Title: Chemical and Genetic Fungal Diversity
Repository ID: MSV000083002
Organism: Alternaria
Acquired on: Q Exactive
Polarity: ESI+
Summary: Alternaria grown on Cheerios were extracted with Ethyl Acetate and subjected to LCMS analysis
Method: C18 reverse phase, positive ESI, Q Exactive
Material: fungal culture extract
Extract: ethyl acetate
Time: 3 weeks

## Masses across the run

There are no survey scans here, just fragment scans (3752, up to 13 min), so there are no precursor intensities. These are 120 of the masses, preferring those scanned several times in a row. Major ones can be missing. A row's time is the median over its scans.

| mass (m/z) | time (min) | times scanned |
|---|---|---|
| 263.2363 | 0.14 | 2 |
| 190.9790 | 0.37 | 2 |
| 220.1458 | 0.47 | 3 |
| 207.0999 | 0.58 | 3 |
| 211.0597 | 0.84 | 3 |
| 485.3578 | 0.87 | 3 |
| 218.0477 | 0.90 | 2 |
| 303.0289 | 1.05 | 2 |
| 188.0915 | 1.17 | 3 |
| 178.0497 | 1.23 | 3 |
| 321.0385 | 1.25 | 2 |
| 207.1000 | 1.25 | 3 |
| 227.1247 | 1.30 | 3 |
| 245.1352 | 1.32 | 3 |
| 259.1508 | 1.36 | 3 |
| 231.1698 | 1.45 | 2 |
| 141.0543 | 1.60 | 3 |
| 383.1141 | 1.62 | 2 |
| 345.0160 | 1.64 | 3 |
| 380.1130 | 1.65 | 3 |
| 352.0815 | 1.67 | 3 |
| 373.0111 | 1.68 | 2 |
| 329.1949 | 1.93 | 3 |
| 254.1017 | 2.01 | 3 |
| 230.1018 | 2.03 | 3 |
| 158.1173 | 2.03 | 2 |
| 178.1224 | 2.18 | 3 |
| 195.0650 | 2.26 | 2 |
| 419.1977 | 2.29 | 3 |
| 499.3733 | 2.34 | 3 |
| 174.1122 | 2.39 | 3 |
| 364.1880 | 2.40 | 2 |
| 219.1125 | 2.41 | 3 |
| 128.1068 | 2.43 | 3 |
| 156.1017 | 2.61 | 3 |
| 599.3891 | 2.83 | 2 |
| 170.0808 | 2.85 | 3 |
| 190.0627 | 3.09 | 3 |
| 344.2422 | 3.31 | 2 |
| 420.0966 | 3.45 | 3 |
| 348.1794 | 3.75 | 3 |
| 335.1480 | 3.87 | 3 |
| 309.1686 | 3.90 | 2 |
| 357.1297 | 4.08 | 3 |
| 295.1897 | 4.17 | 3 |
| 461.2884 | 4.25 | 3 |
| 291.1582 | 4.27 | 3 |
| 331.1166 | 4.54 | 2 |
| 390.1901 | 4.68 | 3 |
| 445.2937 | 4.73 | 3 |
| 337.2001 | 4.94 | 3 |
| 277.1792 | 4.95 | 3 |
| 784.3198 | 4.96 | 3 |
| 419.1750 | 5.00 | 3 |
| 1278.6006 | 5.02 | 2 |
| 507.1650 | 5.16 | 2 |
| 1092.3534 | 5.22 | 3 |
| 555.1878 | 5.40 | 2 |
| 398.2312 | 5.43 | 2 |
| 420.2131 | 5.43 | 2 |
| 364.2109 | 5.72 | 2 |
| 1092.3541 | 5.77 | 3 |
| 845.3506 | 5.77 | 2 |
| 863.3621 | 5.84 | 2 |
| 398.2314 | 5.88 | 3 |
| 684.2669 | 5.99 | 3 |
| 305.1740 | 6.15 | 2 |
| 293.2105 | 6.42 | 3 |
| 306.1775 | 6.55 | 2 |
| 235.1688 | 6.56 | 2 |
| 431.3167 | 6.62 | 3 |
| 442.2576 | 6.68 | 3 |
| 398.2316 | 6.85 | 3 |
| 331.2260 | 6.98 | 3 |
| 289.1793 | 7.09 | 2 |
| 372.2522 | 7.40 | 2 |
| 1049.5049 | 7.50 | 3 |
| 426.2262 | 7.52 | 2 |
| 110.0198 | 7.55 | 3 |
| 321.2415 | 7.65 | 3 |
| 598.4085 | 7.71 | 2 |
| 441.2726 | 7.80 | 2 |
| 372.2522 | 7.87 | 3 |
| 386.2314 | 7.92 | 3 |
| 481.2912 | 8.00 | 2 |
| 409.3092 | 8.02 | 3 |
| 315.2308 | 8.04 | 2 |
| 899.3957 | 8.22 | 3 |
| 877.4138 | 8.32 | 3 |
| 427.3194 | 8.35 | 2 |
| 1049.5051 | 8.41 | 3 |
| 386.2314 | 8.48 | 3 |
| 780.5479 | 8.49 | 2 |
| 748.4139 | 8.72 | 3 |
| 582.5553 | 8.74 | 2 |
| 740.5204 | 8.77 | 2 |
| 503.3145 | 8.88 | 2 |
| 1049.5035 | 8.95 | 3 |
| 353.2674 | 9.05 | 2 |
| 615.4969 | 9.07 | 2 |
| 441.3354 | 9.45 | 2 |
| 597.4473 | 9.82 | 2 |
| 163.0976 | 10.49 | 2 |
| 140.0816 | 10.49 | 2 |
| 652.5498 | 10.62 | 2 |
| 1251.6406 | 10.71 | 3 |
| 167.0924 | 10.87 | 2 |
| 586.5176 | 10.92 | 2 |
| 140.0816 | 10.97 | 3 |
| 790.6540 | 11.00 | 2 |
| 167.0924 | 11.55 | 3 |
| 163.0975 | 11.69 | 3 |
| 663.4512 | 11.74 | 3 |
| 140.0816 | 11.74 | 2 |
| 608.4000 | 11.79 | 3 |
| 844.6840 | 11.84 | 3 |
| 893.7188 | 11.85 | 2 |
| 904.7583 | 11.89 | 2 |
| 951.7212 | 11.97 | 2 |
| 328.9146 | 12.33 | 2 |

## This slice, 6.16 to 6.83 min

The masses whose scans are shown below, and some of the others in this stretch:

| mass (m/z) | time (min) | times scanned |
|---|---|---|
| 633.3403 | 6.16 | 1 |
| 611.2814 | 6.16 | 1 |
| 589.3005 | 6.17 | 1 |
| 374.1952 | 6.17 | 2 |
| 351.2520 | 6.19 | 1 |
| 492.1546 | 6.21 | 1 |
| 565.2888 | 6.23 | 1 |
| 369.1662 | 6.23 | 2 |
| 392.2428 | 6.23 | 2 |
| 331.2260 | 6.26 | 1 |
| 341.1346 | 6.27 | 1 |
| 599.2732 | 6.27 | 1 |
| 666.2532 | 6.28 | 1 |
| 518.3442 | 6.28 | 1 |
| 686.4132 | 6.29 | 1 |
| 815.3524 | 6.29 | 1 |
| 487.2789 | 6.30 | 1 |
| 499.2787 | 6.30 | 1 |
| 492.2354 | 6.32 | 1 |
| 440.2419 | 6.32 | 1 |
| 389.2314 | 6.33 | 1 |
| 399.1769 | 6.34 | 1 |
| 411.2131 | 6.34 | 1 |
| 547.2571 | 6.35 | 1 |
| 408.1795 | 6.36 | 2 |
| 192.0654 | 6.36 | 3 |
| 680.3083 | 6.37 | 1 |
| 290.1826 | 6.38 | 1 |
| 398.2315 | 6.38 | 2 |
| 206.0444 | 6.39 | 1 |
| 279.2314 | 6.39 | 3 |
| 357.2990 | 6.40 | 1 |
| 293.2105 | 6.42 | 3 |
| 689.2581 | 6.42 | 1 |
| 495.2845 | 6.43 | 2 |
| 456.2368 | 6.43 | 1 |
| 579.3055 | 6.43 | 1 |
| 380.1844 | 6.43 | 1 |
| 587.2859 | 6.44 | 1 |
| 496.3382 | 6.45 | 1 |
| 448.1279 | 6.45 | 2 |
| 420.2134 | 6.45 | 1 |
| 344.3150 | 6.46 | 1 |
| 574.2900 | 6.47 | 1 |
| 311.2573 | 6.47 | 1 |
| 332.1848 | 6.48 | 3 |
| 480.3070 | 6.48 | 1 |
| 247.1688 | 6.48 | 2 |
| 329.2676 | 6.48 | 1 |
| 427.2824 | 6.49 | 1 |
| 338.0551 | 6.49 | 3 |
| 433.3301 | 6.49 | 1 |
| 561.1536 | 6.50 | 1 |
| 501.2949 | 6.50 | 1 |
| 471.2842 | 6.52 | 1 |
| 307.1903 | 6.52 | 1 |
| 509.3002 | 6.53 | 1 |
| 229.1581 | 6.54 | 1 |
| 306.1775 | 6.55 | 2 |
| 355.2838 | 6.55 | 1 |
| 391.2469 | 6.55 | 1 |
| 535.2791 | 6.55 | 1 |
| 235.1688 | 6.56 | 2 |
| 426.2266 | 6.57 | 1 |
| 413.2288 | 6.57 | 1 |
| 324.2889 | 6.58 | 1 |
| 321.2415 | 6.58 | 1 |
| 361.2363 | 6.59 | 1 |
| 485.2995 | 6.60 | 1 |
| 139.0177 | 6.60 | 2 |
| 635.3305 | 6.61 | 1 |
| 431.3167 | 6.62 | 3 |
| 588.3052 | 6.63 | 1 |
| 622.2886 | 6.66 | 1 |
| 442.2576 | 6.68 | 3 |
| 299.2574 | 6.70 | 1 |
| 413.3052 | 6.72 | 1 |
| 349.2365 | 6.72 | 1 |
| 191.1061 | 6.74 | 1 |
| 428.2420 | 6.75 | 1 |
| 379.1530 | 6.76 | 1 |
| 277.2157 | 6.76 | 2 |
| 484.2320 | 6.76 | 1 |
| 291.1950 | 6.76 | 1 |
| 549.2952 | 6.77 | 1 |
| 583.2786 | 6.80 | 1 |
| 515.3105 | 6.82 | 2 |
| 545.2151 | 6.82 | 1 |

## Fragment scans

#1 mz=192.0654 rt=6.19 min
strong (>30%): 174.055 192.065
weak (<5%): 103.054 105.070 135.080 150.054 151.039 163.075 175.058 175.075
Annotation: Composition C10H10NO3+; not identified further.
Annotated peaks:
  192.065 C10H10NO3+ (precursor)
  174.055 C10H8NO2+ (loss of H2O)
  151.039 C8H7O3+ (loss of C2H3N)

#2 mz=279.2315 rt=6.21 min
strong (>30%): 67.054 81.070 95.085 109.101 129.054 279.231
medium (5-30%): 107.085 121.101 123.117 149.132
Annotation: Composition C18H31O2+; not identified further. Class: Fatty Acyls.
Annotated peaks:
  279.231 C18H31O2+ (precursor)
  149.132 C11H17+
  123.117 C9H15+
  121.101 C9H13+
  109.101 C8H13+
  107.085 C8H11+
  95.085 C7H11+
  81.070 C6H9+
  67.054 C5H7+

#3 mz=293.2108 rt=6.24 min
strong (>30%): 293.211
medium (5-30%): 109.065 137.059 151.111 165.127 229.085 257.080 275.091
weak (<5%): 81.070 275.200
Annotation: Composition C18H29O3+; not identified further.

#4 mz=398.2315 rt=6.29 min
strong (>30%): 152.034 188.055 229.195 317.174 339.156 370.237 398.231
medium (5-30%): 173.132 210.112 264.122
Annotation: Likely formula C24H31NO4 ([M+H]+, ion C24H32NO4+).
Ranked candidates for C24H31NO4 [M+H]+:
  Altercrasin E, CC=CC1C=C2C=CC3CC(C)CCC3C2(C)C(=O)C12C(=O)NC(C(C)O)C2=O (15%)
  CC=CC=CC1C=CC2CC(C)C=CC2C1(C)C(O)=C1C(=O)NC(C(C)O)C1=O (in silico) (10%)
  something else (75%)
Annotated peaks:
  398.231 C24H32NO4+ (precursor)
  370.237 C23H32NO3+ (loss of CO)
  317.174 C19H25O4+ (loss of C5H7N)
  264.122 C14H18NO4+
  229.195 C17H25+
  210.112 C11H16NO3+
  173.132 C13H17+
  152.034 C7H6NO3+

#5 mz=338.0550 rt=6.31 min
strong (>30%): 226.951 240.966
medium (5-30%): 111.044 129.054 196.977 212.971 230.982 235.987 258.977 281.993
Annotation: Reads as inorganic or metal-containing ion.

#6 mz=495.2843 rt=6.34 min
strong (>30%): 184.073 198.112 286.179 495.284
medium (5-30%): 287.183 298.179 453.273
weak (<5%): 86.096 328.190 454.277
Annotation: Ranked ion formulas (unconfirmed): C29H39N2O5+, score 0.67. Top candidate: [M+H]+ of C29H38N2O5. Under C29H39N2O5+: fragment formulas: 453.273 C27H37N2O4+, 328.190 C20H26NO3+, 298.179 C19H24NO2+, 286.179 C18H24NO2+, 198.112 C10H16NO3+, 86.096 C5H12N+. Losses from the precursor: C2H2O to 453.273.

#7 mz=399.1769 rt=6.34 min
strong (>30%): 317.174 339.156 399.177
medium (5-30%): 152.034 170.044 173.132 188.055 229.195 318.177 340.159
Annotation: Likely formula C21H28O6 ([M+Na]+, ion C21H28NaO6+).
Annotated peaks:
  399.177 C21H28NaO6+ (precursor)
  339.156 C19H24NaO4+ (loss of C2H4O2)
  317.174 C19H25O4+ (loss of C2H3NaO2)
  229.195 C17H25+
  173.132 C13H17+

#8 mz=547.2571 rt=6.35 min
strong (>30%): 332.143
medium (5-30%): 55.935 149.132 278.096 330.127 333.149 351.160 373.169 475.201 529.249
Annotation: Ranked ion formulas (unconfirmed): C35H35N2O4+, score 0.81. Top candidate: [M+H]+ of C35H34N2O4. Under C35H35N2O4+: fragment formulas: 475.201 C31H27N2O3+, 373.169 C27H21N2+, 332.143 C25H18N+, 330.127 C25H16N+, 278.096 C21H12N+, 149.132 C11H17+.

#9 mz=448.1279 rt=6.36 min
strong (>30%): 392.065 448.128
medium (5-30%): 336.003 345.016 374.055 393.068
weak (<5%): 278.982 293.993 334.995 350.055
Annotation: Reads as metal adduct ion.

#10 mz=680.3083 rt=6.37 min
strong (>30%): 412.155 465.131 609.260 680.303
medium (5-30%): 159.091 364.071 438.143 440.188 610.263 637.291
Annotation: Low-mass fragments fit 159.091 C10H11N2+.

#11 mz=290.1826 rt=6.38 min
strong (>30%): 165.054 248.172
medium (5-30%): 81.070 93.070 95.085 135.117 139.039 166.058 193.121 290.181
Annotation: Losses from the precursor: C2H2O to 248.172. Low-mass fragments fit 135.117 C10H15+, 95.085 C7H11+, 93.070 C7H9+, 81.070 C6H9+.

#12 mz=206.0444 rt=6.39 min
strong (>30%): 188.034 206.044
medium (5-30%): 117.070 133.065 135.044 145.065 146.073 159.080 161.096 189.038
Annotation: Tentative composition C10H8NO4+. This scan alone may not settle the call.
Annotated peaks:
  206.044 C10H8NO4+ (precursor)
  188.034 C10H6NO3+ (loss of H2O)
  135.044 C8H7O2+ (loss of C2HNO2)

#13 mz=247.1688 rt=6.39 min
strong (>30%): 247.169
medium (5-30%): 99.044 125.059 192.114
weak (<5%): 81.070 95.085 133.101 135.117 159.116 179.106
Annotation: Composition C16H23O2+; not identified further.
Annotated peaks:
  247.169 C16H23O2+ (precursor)
  192.114 C12H16O2+•
  179.106 C11H15O2+ (loss of C5H8)
  159.116 C12H15+ (loss of C4H8O2)
  135.117 C10H15+
  133.101 C10H13+
  125.059 C7H9O2+
  99.044 C5H7O2+
  95.085 C7H11+
  81.070 C6H9+

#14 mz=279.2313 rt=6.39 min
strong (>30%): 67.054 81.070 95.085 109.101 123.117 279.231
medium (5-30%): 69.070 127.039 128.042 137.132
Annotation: Composition C18H31O2+; not identified further. Class: Fatty Acyls.
Annotated peaks:
  279.231 C18H31O2+ (precursor)
  137.132 C10H17+
  123.117 C9H15+
  109.101 C8H13+
  95.085 C7H11+
  81.070 C6H9+
  69.070 C5H9+
  67.054 C5H7+

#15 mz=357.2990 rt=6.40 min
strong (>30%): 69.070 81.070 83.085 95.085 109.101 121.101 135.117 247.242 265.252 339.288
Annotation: C21H40O4, seen as [M+H]+: MG 18:1.
Annotated peaks:
  339.288 C21H39O3+ (loss of H2O)
  265.252 C18H33O+ (loss of C3H8O3)
  247.242 C18H31+
  135.117 C10H15+
  121.101 C9H13+
  109.101 C8H13+
  95.085 C7H11+
  83.085 C6H11+
  81.070 C6H9+
  69.070 C5H9+

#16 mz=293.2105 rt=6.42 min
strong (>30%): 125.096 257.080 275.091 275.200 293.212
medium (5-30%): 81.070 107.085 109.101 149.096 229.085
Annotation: Composition C18H29O3+; not identified further.
Annotated peaks:
  293.212 C18H29O3+ (precursor)
  275.200 C18H27O2+ (loss of H2O)
  149.096 C10H13O+
  125.096 C8H13O+
  109.101 C8H13+
  107.085 C8H11+
  81.070 C6H9+

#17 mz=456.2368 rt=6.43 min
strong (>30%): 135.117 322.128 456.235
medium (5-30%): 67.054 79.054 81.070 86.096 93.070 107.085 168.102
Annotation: Tentative composition C26H34NO6+.
Annotated peaks:
  456.235 C26H34NO6+ (precursor)
  322.128 C16H20NO6+
  168.102 C9H14NO2+
  135.117 C10H15+
  107.085 C8H11+
  93.070 C7H9+
  86.096 C5H12N+
  81.070 C6H9+
  79.054 C6H7+
  67.054 C5H7+

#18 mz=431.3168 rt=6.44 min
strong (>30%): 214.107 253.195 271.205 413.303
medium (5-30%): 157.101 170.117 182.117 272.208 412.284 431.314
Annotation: Low-mass fragments fit 170.117 C9H16NO2+, 157.101 C12H13+.

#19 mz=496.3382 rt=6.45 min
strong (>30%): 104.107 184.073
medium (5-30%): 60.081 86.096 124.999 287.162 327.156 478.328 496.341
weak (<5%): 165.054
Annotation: Fragments are those of a lysophosphatidylcholine. Mass fits LPC 16:0, C24H50NO7P, as [M+H]+.
Annotated peaks:
  496.341 C24H51NO7P+ (precursor)
  478.328 C24H49NO6P+ (loss of H2O)
  327.156 C13H28O7P+
  287.162 C11H28O6P+
  184.073 C5H15NO4P+
  165.054 C9H9O3+
  124.999 C2H6O4P+
  104.107 C5H14NO+
  86.096 C5H12N+
  60.081 C3H10N+

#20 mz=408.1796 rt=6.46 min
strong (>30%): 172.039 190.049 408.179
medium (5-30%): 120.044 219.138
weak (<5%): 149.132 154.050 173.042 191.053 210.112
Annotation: Tentative composition C24H26NO5+.
Annotated peaks:
  408.179 C24H26NO5+ (precursor)
  219.138 C14H19O2+
  190.049 C10H8NO3+
  172.039 C10H6NO2+
  154.050 C7H8NO3+
  149.132 C11H17+
  120.044 C7H6NO+

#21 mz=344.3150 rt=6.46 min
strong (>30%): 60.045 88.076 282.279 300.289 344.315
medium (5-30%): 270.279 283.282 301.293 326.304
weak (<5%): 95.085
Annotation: Likely formula C20H41NO3 ([M+H]+, ion C20H42NO3+).
Ranked candidates for C20H41NO3 [M+H]+:
  4-(hydroxymethyl)-2-methyl-6-tetradecyl-1,3-oxazinan-5-ol, CCCCCCCCCCCCCCC1OC(C)NC(CO)C1O (39%)
  something else (61%)
Annotated peaks:
  344.315 C20H42NO3+ (precursor)
  326.304 C20H40NO2+ (loss of H2O)
  300.289 C18H38NO2+ (loss of C2H4O)
  282.279 C18H36NO+ (loss of C2H6O2)
  270.279 C17H36NO+ (loss of C3H6O2)
  95.085 C7H11+
  88.076 C4H10NO+
  60.045 C2H6NO+

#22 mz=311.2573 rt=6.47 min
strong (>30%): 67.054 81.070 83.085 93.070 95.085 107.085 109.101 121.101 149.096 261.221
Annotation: Composition C19H35O3+; not identified further.
Annotated peaks:
  261.221 C18H29O+
  149.096 C10H13O+
  121.101 C9H13+
  109.101 C8H13+
  107.085 C8H11+
  95.085 C7H11+
  93.070 C7H9+
  83.085 C6H11+
  81.070 C6H9+
  67.054 C5H7+

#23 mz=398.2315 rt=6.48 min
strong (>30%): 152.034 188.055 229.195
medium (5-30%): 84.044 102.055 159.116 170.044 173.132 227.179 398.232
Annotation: Likely formula C24H31NO4 ([M+H]+, ion C24H32NO4+). Class: Pyrrolines.
Ranked candidates for C24H31NO4 [M+H]+:
  Altercrasin E, CC=CC1C=C2C=CC3CC(C)CCC3C2(C)C(=O)C12C(=O)NC(C(C)O)C2=O (15%)
  CC=CC=CC1C=CC2CC(C)C=CC2C1(C)C(O)=C1C(=O)NC(C(C)O)C1=O (in silico) (10%)
  something else (75%)
Annotated peaks:
  398.232 C24H32NO4+ (precursor)
  229.195 C17H25+
  227.179 C17H23+
  173.132 C13H17+
  170.044 C7H8NO4+
  159.116 C12H15+
  152.034 C7H6NO3+
  102.055 C4H8NO2+
  84.044 C4H6NO+

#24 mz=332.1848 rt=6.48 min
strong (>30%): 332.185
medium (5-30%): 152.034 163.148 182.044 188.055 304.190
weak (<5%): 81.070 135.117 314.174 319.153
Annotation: Composition C19H26NO4+; not identified further.
Annotated peaks:
  332.185 C19H26NO4+ (precursor)
  314.174 C19H24NO3+ (loss of H2O)
  304.190 C18H26NO3+ (loss of CO)
  182.044 C8H8NO4+
  163.148 C12H19+
  152.034 C7H6NO3+
  135.117 C10H15+
  81.070 C6H9+

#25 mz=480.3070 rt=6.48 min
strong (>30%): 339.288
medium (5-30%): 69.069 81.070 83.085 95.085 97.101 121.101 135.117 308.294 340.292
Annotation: lysophosphatidylethanolamine; LPE 18:1; C23H46NO7P; [M+H]+.
Annotated peaks:
  339.288 C21H39O3+
  308.294 C20H38NO+
  135.117 C10H15+
  121.101 C9H13+
  97.101 C7H13+
  95.085 C7H11+
  83.085 C6H11+
  81.070 C6H9+
  69.069 C5H9+

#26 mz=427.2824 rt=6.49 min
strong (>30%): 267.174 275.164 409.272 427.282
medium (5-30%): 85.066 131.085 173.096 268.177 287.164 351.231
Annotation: Composition C27H39O4+; not identified further. Class: Steroids and steroid derivatives.
Annotated peaks:
  427.282 C27H39O4+ (precursor)
  409.272 C27H37O3+ (loss of H2O)
  351.231 C24H31O2+ (loss of C3H8O2)
  287.164 C18H23O3+
  275.164 C17H23O3+
  267.174 C19H23O+
  173.096 C12H13O+
  131.085 C10H11+
  85.066 C5H9O+

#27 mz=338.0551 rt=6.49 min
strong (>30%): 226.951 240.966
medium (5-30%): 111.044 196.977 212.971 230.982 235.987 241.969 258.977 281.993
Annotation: Reads as inorganic or metal-containing ion.

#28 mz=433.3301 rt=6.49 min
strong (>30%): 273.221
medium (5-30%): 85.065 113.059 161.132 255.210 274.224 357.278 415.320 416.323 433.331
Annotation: Likely formula C27H44O4 ([M+H]+, ion C27H45O4+).
Annotated peaks:
  433.331 C27H45O4+ (precursor)
  415.320 C27H43O3+ (loss of H2O)
  357.278 C24H37O2+ (loss of C3H8O2)
  273.221 C19H29O+
  255.210 C19H27+
  161.132 C12H17+
  113.059 C6H9O2+
  85.065 C5H9O+

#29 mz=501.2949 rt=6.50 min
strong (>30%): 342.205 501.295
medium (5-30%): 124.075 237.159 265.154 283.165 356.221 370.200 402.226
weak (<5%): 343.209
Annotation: Tentative composition C28H41N2O6+.
Annotated peaks:
  501.295 C28H41N2O6+ (precursor)
  402.226 C23H32NO5+ (loss of C5H9NO)
  370.200 C22H28NO4+
  356.221 C22H30NO3+
  342.205 C21H28NO3+
  283.165 C14H23N2O4+
  265.154 C14H21N2O3+
  237.159 C13H21N2O2+
  124.075 C7H10NO+

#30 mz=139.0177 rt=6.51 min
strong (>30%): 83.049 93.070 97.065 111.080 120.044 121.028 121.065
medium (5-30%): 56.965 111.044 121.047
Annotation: Reads as calcium adduct ion (CaC4H7N2O+). This scan alone may not settle the call.

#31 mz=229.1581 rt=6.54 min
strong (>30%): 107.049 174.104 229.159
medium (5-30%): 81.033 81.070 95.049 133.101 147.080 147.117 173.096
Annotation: Composition C16H21O+; not identified further.
Annotated peaks:
  229.159 C16H21O+ (precursor)
  174.104 C12H14O+•
  173.096 C12H13O+ (loss of C4H8)
  147.117 C11H15+ (loss of C5H6O)
  147.080 C10H11O+ (loss of C6H10)
  133.101 C10H13+ (loss of C6H8O)
  107.049 C7H7O+
  95.049 C6H7O+
  81.070 C6H9+
  81.033 C5H5O+

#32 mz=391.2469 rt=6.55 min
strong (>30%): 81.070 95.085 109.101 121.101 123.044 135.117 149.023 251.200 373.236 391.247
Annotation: Composition C23H35O5+; not identified further. Class: Prenol lipids.
Annotated peaks:
  391.247 C23H35O5+ (precursor)
  373.236 C23H33O4+ (loss of H2O)
  251.200 C16H27O2+
  149.023 C8H5O3+
  135.117 C10H15+
  123.044 C7H7O2+
  121.101 C9H13+
  109.101 C8H13+
  95.085 C7H11+
  81.070 C6H9+

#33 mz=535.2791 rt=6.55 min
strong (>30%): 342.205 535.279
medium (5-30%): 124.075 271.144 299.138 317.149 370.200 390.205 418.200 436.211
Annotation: Tentative composition C31H39N2O6+.
Annotated peaks:
  535.279 C31H39N2O6+ (precursor)
  436.211 C26H30NO5+ (loss of C5H9NO)
  418.200 C26H28NO4+
  390.205 C25H28NO3+
  370.200 C22H28NO4+
  342.205 C21H28NO3+
  317.149 C17H21N2O4+
  299.138 C17H19N2O3+
  271.144 C16H19N2O2+
  124.075 C7H10NO+

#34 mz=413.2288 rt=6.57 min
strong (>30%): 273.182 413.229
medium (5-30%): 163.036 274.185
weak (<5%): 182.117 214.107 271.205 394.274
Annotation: [M+Na]+ of C23H34O5; a weak lead is Tricycloalternarene D, CC(=O)COC(C)CCCC(C)C1=CCC2(C)OC3=C(CC12)C(=O)C(O)CC3 or something close to it.
Ranked candidates for C23H34O5 [M+Na]+:
  Tricycloalternarene D, CC(=O)COC(C)CCCC(C)C1=CCC2(C)OC3=C(CC12)C(=O)C(O)CC3 (42%)
  CC(=O)OCC(C)CCCC(C)C1=CCC2(C)OC3=C(CC12)C(=O)C(O)CC3 (10%)
  something else (48%)
Annotated peaks:
  413.229 C23H34NaO5+ (precursor)
  273.182 C16H26NaO2+
  163.036 C7H8NaO3+

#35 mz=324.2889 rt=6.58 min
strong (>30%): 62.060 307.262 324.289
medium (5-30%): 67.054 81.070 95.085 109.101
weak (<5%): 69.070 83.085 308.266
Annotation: Composition C20H38NO2+; not identified further. Class: Organonitrogen compounds.
Annotated peaks:
  324.289 C20H38NO2+ (precursor)
  307.262 C20H35O2+ (loss of NH3)
  109.101 C8H13+
  95.085 C7H11+
  81.070 C6H9+
  69.070 C5H9+
  67.054 C5H7+
  62.060 C2H8NO+

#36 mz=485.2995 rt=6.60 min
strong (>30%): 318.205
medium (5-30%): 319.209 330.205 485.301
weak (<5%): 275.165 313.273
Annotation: Likely formula C28H40N2O5 ([M+H]+, ion C28H41N2O5+).
Ranked candidates for C28H40N2O5 [M+H]+:
  CCC1CN2CCc3cc(OC)c(OC)c(O)c3C2CC1CC1NCCC2CC(=O)C(OC)=CC21 (in silico) (8%)
  CCC1CN2CCc3c(cc(OC)c(OC)c3O)C2CC1CC1NCCC2CC(=O)C(OC)=CC21 (in silico) (6%)
  something else (86%)
Annotated peaks:
  485.301 C28H41N2O5+ (precursor)
  330.205 C20H28NO3+
  318.205 C19H28NO3+

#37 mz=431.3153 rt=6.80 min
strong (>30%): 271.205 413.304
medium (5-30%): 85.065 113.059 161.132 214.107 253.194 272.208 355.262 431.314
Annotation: Likely formula C27H42O4 ([M+H]+, ion C27H43O4+). Class: Steroids and steroid derivatives.
Annotated peaks:
  431.314 C27H43O4+ (precursor)
  413.304 C27H41O3+ (loss of H2O)
  355.262 C24H35O2+ (loss of C3H8O2)
  271.205 C19H27O+
  253.194 C19H25+
  161.132 C12H17+
  113.059 C6H9O2+
  85.065 C5H9O+

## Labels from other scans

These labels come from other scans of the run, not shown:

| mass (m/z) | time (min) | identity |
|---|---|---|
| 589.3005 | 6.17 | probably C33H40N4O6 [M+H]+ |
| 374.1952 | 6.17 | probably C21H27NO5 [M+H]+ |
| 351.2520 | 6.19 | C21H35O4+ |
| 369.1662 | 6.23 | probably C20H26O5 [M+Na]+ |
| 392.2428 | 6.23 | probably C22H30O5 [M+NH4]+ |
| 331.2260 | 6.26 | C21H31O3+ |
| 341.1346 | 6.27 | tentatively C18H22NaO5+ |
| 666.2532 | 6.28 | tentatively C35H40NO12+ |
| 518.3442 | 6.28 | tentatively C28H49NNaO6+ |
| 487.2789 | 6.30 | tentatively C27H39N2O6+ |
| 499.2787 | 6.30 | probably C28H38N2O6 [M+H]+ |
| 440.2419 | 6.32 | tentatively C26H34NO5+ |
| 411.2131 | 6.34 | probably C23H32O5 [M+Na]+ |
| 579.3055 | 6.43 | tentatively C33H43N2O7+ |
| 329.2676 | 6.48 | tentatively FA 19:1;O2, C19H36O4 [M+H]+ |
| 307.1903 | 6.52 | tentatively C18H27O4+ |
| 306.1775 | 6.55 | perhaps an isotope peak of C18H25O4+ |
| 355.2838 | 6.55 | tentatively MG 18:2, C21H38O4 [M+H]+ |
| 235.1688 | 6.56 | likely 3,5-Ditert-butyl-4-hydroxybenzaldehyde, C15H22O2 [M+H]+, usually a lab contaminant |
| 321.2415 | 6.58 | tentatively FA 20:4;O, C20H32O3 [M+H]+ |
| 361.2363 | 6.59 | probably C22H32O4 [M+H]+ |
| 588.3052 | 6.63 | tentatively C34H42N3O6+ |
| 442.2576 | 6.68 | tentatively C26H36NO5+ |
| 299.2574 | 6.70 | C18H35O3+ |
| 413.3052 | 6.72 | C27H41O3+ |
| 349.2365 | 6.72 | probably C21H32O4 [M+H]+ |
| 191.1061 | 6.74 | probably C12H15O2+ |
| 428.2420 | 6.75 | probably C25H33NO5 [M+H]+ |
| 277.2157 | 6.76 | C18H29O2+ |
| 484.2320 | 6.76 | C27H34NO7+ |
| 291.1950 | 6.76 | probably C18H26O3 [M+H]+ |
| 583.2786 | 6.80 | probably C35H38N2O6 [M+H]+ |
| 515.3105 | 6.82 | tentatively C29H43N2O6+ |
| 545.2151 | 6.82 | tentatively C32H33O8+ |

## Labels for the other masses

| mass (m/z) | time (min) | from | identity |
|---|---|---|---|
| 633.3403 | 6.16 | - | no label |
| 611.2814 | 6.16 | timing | probably [M+Na]+ of the molecule that gives 589.3005 (C33H40N4O6) |
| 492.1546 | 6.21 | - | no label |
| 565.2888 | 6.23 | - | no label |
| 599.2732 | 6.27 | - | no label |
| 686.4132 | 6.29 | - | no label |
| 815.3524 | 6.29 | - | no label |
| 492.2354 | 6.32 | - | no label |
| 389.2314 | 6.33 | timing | probably [M+H]+ of the molecule that gives 411.2131 (C23H32O5) |
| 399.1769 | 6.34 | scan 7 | probably C21H28O6 [M+Na]+ |
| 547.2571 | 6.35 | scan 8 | no label |
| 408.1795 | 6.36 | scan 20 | tentatively C24H26NO5+ |
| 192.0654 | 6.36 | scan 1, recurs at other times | C10H10NO3+ (perhaps background, or a peak's tail) |
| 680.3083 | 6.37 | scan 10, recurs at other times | no label (perhaps background, or a peak's tail) |
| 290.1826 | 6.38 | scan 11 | no label |
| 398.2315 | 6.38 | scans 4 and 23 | probably C24H31NO4 [M+H]+ |
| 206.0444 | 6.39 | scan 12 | tentatively C10H8NO4+ |
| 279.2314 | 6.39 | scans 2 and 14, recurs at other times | C18H31O2+ (perhaps background, or a peak's tail) |
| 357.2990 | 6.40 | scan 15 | putatively MG 18:1, C21H40O4 [M+H]+ |
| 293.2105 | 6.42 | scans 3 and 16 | probably C18H29O3+ |
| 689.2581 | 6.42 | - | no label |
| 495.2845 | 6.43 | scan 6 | no label |
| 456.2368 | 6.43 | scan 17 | tentatively C26H34NO6+ |
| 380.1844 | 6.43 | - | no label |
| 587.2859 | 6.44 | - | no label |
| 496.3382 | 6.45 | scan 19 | LPC 16:0, C24H50NO7P [M+H]+ |
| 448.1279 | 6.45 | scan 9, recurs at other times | probably a metal adduct ion (perhaps background, or a peak's tail) |
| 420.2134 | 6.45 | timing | probably [M+Na]+ of the molecule that gives 398.2315 (C24H31NO4) |
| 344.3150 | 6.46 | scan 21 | probably C20H41NO3 [M+H]+ |
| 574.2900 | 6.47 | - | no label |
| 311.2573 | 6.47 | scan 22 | C19H35O3+ |
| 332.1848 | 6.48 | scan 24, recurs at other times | C19H26NO4+ (perhaps background, or a peak's tail) |
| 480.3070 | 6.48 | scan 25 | LPE 18:1, C23H46NO7P [M+H]+ |
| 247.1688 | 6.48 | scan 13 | C16H23O2+ |
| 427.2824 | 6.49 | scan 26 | C27H39O4+ |
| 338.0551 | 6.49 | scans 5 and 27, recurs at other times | probably an inorganic or metal-containing ion (perhaps background, or a peak's tail) |
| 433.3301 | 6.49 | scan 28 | probably C27H44O4 [M+H]+ |
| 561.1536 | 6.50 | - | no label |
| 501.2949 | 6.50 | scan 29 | tentatively C28H41N2O6+ |
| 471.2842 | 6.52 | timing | probably [M+K]+ of the molecule that gives 433.3301 (C27H44O4) |
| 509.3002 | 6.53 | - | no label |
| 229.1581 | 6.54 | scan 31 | C16H21O+ |
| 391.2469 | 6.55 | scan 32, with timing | probably [M+H]+ of the molecule that gives 413.2288 (tentatively Tricycloalternarene D or an isomer) |
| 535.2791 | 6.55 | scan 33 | tentatively C31H39N2O6+ |
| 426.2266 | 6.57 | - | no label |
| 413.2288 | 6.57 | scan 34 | tentatively Tricycloalternarene D or an isomer, C23H34O5 [M+Na]+ |
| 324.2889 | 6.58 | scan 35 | C20H38NO2+ |
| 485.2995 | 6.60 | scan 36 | probably C28H40N2O5 [M+H]+ |
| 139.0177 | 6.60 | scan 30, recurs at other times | probably a calcium adduct ion (perhaps background, or a peak's tail) |
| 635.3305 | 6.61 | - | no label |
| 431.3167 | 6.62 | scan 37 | probably C27H42O4 [M+H]+ |
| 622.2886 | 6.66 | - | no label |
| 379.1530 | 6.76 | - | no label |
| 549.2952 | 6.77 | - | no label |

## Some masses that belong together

- At 6.17 min, 2 masses probably come from one molecule, C33H40N4O6: 589.3005 [M+H]+ and 611.2814 [M+Na]+.
- At 6.34 min, 2 masses probably come from one molecule, C23H32O5: 411.2131 [M+Na]+ and 389.2314 [M+H]+.
- At 6.38 min, 2 masses probably come from one molecule, C24H31NO4: 398.2315 [M+H]+ and 420.2134 [M+Na]+.
- At 6.49 min, 2 masses probably come from one molecule, C27H44O4: 433.3301 [M+H]+ and 471.2842 [M+K]+.
- At 6.57 min, 2 masses probably come from one molecule, tentatively Tricycloalternarene D or an isomer (C23H34O5): 413.2288 [M+Na]+ and 391.2469 [M+H]+.